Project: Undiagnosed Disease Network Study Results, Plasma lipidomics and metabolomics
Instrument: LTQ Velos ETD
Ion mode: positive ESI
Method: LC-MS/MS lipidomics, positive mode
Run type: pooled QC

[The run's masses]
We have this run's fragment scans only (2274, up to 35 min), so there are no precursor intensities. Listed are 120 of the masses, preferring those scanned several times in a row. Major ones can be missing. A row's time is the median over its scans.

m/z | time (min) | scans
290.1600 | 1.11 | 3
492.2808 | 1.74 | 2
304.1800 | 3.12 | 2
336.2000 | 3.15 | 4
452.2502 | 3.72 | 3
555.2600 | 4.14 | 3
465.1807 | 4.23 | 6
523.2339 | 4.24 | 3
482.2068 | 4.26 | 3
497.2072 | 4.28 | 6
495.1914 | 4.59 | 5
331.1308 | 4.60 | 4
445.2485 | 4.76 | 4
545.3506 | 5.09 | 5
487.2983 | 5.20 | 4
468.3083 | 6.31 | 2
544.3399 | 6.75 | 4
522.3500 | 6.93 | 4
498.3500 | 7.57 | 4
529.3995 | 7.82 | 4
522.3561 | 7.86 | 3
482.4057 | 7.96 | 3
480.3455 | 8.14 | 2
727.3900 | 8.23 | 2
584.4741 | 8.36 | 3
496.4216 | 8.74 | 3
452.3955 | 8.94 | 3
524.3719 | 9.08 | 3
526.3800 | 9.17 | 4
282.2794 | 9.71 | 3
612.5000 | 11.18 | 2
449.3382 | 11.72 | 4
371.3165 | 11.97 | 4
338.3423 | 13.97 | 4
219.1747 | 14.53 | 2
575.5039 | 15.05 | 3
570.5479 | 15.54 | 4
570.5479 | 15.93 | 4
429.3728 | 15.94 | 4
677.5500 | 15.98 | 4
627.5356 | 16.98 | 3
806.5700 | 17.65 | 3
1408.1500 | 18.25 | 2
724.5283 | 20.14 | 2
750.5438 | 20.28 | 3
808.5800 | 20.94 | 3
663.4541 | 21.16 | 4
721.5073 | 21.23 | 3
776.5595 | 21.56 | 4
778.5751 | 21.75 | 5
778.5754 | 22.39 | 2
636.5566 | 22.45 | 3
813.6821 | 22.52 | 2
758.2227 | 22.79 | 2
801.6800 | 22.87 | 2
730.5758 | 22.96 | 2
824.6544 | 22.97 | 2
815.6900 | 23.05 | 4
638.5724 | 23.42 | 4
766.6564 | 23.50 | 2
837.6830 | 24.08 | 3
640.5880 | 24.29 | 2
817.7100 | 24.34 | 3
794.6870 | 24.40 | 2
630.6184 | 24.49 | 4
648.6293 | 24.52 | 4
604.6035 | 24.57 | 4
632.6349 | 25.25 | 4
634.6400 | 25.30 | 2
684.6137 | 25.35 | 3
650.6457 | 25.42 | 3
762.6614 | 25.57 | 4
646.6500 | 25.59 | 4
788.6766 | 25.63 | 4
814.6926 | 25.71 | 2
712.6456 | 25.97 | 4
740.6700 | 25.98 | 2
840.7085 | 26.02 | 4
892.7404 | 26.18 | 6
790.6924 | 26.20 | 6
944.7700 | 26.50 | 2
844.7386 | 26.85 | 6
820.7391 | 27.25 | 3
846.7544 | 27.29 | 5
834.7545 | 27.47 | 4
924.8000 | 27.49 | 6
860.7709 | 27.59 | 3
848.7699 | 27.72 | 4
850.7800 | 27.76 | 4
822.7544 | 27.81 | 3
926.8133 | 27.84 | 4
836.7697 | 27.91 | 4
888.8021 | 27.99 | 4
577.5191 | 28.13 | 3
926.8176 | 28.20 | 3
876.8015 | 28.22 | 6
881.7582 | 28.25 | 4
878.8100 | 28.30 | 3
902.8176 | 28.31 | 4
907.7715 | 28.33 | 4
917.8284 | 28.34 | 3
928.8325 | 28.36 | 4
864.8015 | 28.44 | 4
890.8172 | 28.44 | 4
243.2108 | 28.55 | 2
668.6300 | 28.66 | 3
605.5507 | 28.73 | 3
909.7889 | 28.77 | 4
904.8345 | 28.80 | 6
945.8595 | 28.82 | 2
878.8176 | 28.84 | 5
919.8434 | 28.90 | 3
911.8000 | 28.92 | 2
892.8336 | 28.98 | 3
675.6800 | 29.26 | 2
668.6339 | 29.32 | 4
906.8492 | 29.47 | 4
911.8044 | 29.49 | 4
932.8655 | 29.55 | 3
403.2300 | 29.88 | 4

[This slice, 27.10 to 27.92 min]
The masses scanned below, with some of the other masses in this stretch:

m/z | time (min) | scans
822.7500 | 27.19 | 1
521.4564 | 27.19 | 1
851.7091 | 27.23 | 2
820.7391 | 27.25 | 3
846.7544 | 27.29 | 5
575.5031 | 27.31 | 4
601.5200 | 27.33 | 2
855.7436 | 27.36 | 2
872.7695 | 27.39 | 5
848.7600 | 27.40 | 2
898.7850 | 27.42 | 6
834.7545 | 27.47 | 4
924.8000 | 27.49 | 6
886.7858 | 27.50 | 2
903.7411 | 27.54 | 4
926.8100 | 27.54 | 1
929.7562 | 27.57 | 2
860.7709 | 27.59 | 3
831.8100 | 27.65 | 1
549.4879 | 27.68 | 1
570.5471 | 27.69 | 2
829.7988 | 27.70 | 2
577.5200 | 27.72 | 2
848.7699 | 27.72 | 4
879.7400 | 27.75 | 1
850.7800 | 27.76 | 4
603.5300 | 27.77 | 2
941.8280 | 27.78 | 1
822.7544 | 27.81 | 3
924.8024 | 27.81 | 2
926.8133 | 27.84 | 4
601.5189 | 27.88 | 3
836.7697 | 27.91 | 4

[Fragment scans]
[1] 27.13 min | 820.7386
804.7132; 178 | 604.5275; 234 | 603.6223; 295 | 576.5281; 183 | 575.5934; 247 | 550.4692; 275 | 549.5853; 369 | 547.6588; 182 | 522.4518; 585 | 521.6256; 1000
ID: Best ion formula, uncertain: C51H98NO6+.

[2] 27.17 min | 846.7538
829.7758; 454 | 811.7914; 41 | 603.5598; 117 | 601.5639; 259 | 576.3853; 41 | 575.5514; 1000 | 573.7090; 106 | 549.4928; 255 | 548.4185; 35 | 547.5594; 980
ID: Ion formula C53H100NO6+; adduct and structure open. A better scan would help confirm this.

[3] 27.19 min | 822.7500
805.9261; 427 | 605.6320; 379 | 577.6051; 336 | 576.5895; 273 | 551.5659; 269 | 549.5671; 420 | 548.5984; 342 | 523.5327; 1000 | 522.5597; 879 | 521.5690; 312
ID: Best ion formula, uncertain: C51H98NO6+. What was isolated is the M+2 isotope of that ion. (p = 0.55)

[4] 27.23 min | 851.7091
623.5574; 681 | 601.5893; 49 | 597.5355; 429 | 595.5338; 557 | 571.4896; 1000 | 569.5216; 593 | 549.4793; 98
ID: Ion formula C53H96NaO6+; adduct and structure open. A better scan would help confirm this.

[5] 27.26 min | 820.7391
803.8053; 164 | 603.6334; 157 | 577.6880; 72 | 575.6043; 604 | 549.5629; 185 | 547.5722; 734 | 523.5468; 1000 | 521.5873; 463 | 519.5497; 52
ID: Ion formula C51H98NO6+; adduct and structure open. A better scan would help confirm this.

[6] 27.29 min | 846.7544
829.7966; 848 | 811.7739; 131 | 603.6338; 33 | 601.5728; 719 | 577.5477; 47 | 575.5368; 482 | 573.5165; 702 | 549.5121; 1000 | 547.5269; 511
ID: Ion formula C53H100NO6+; adduct and structure open. A better scan would help confirm this.

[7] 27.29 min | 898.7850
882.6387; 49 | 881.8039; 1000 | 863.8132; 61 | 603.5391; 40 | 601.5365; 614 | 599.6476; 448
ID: Best ion formula, uncertain: C57H104NO6+. A better scan would help confirm this.

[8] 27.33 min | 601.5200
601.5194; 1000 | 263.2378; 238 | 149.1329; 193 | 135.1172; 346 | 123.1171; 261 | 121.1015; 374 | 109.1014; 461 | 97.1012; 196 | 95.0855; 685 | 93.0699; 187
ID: Best ion formula, uncertain: C39H69O4+. (p = 0.85).
Peak assignments:
- 93.0699: C7H9+
- 95.0855: C7H11+
- 97.1012: C7H13+
- 109.1014: C8H13+
- 121.1015: C9H13+
- 123.1171: C9H15+
- 135.1172: C10H15+
- 149.1329: C11H17+
- 263.2378: C18H31O+
- 601.5194: C39H69O4+ precursor

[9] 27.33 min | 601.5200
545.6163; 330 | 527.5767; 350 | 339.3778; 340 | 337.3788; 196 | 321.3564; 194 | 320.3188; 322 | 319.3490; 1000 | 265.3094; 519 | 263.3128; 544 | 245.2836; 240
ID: Best ion formula, uncertain: C39H69O4+. A better scan would help confirm this.

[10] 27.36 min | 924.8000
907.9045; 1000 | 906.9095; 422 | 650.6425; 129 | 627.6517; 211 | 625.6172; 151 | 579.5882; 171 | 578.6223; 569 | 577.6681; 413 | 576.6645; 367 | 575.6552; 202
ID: Best ion formula, uncertain: C59H106NO6+.

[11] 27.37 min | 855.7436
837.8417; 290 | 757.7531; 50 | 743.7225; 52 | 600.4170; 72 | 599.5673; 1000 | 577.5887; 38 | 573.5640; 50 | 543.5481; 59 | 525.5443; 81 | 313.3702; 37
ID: Best ion formula, uncertain: C55H99O6+. Some main peaks are unassigned, so the spectrum may be mixed.

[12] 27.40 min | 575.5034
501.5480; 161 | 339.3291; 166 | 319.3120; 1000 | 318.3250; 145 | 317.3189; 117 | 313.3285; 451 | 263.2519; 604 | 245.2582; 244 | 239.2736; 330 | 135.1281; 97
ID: Ion formula C37H67O4+; adduct and structure open. A better scan would help confirm this.

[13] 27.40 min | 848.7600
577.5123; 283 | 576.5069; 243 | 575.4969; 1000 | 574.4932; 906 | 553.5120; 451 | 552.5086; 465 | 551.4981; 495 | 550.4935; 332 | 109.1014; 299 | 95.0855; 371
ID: Ion formula C53H100NO6+; adduct and structure open. What was isolated is the M+2 isotope of that ion.

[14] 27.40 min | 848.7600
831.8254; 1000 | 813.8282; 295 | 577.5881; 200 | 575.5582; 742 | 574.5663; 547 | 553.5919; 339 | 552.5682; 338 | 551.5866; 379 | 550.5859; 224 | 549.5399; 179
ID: Best ion formula, uncertain: C53H100NO6+. What was isolated is the M+2 isotope of that ion.

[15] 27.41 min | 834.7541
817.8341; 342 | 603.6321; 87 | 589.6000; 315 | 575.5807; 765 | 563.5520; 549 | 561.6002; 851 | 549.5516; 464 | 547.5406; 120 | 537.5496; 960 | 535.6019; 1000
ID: Ion formula C52H100NO6+; adduct and structure open. A better scan would help confirm this.

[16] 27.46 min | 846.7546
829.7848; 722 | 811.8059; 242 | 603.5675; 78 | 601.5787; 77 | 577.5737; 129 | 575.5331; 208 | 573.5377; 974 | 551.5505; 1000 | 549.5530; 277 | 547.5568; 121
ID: Ion formula C53H100NO6+; adduct and structure open. A better scan would help confirm this.

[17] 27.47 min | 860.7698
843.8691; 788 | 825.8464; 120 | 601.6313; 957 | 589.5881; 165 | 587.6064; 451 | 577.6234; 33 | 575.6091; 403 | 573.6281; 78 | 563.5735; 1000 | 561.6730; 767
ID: Best ion formula, uncertain: C54H102NO6+.

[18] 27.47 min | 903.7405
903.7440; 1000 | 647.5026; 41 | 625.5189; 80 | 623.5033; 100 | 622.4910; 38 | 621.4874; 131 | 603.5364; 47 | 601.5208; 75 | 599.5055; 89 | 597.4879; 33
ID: Ion C57H100NaO6+, likely [M+Na]+ of C57H100O6; structure open. (p = 0.80). Likely class: Glycerolipids.
Peak assignments:
- 599.5055: C39H67O4+
- 601.5208: C39H69O4+
- 603.5364: C39H71O4+
- 647.5026: C41H68NaO4+
- 903.7440: C57H100NaO6+ precursor

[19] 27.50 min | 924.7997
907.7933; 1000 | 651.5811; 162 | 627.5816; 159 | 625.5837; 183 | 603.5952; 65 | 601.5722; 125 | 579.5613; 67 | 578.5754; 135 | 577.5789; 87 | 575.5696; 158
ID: Ion formula C59H106NO6+; adduct and structure open. A better scan would help confirm this.

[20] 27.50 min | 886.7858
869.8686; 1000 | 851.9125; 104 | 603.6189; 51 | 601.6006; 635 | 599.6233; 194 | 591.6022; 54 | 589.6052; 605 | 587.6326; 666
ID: Best ion formula, uncertain: C56H104NO6+.

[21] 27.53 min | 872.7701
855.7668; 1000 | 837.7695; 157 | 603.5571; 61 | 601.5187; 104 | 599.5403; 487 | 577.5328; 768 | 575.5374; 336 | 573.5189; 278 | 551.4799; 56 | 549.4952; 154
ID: Best ion formula, uncertain: C55H102NO6+.

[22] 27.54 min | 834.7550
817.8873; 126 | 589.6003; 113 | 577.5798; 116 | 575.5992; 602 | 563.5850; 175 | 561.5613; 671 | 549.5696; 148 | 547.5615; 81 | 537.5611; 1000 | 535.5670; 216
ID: Best ion formula, uncertain: C52H100NO6+. (p = 0.68).
Peak assignments:
- 537.5611: C36H73O2+
- 561.5613: C38H73O2+

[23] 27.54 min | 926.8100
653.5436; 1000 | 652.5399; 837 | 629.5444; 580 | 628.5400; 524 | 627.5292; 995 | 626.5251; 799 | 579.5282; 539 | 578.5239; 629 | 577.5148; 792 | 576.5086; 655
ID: Ion formula C59H106NO6+; adduct and structure open. What was isolated is the M+2 isotope of that ion.

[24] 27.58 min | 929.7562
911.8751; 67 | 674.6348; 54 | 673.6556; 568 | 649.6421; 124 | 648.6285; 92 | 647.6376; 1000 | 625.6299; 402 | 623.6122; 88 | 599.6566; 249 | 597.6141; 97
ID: Ion C59H102NaO6+, likely [M+Na]+ of C59H102O6; structure open. (p = 0.90). Likely class: Glycerolipids. A better scan would help confirm this.
Peak assignments:
- 625.6299: C44H81O+
- 647.6376: C43H83O3+

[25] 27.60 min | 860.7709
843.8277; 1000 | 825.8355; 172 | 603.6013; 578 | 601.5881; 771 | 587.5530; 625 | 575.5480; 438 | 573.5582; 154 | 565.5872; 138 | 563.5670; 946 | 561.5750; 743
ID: Best ion formula, uncertain: C54H102NO6+.

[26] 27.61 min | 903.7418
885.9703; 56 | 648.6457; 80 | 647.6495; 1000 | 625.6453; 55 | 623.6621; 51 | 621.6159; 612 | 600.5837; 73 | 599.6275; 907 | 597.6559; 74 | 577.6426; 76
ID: Ion formula C57H100NaO6+; adduct and structure open. A better scan would help confirm this.

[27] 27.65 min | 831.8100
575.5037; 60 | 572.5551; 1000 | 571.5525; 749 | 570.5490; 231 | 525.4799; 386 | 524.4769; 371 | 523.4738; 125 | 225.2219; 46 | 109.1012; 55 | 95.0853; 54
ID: Fragments with one fitting formula: 109.1012 C8H13+, 95.0853 C7H11+.

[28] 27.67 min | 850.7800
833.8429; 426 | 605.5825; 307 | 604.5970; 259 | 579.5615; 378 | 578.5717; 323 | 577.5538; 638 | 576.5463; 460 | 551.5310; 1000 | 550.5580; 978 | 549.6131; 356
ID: Best ion formula, uncertain: C53H102NO6+. What was isolated is the M+2 isotope of that ion.

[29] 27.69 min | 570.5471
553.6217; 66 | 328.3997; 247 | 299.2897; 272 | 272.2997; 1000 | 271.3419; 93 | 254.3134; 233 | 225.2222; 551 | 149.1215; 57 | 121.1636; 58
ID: Best ion formula, uncertain: C35H72NO4+. A better scan would help confirm this.

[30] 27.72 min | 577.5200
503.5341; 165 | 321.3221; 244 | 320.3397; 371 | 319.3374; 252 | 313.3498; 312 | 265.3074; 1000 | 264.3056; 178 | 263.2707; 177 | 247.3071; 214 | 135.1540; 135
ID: Ion formula C37H69O4+; adduct and structure open. A better scan would help confirm this.

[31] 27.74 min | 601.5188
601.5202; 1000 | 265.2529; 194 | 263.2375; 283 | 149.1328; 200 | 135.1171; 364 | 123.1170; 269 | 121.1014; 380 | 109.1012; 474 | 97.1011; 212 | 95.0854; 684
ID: Best ion formula, uncertain: C39H69O4+. (p = 0.85).
Peak assignments:
- 95.0854: C7H11+
- 97.1011: C7H13+
- 109.1012: C8H13+
- 121.1014: C9H13+
- 123.1170: C9H15+
- 135.1171: C10H15+
- 149.1328: C11H17+
- 263.2375: C18H31O+
- 265.2529: C18H33O+
- 601.5202: C39H69O4+ precursor

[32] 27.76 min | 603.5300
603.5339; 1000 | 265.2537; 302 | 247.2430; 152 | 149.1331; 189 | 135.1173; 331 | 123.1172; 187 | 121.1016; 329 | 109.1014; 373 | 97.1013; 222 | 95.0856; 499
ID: Candidate ion formulas, none certain: C34H71N2O6+, score 0.60. If C34H71N2O6+: fragment formulas: 265.2537 C18H33O+, 247.2430 C18H31+, 149.1331 C11H17+, 135.1173 C10H15+, 123.1172 C9H15+, 121.1016 C9H13+, 109.1014 C8H13+, 97.1013 C7H13+, 95.0856 C7H11+.

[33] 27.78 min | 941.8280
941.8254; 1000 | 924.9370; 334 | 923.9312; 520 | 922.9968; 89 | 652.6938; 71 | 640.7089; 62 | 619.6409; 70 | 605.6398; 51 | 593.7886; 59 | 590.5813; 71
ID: Best ion formula, uncertain: C59H109N2O6+. This ion alone may not settle the call.

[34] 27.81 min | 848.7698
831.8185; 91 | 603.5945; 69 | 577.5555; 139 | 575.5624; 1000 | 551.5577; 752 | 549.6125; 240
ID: Ion formula C53H102NO6+; adduct and structure open. (p = 0.98). Likely class: Glycerolipids. A better scan would help confirm this.
Peak assignments:
- 577.5555: C38H73O3+

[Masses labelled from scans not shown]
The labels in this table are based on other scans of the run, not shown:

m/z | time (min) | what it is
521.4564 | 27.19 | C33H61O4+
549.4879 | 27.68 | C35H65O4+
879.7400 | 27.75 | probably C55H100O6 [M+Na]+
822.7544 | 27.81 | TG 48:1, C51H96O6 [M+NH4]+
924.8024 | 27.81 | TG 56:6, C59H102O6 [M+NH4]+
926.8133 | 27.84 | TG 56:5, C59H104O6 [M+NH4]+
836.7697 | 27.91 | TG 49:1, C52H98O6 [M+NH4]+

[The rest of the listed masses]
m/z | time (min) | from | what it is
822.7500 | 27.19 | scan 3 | perhaps an isotope peak of C51H98NO6+
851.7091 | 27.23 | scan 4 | probably C53H96NaO6+
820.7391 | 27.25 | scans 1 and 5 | tentatively C51H98NO6+
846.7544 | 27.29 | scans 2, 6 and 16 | probably C53H100NO6+
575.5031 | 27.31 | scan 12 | probably C37H67O4+
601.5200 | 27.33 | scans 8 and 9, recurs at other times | tentatively C39H69O4+ (perhaps background, or a peak's tail)
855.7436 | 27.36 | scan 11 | tentatively C55H99O6+ (the spectrum may be mixed)
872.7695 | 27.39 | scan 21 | tentatively C55H102NO6+
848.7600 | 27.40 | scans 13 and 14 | perhaps an isotope peak of C53H100NO6+
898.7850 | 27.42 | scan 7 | tentatively C57H104NO6+
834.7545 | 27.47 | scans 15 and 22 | probably C52H100NO6+
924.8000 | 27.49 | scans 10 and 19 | tentatively C59H106NO6+
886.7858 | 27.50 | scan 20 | tentatively C56H104NO6+
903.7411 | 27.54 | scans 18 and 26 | probably C57H100O6 [M+Na]+
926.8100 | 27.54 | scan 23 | perhaps an isotope peak of C59H106NO6+
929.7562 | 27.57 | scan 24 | probably C59H102O6 [M+Na]+
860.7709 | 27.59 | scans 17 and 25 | tentatively C54H102NO6+
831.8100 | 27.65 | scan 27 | unknown
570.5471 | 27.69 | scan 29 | tentatively C35H72NO4+
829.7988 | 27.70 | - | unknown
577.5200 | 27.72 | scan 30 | probably C37H69O4+
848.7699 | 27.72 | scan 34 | probably C53H102NO6+
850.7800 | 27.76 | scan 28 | perhaps an isotope peak of C53H102NO6+
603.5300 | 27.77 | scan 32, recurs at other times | unknown (perhaps background, or a peak's tail)
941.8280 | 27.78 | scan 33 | tentatively C59H109N2O6+
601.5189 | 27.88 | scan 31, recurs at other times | tentatively C39H69O4+ (perhaps background, or a peak's tail)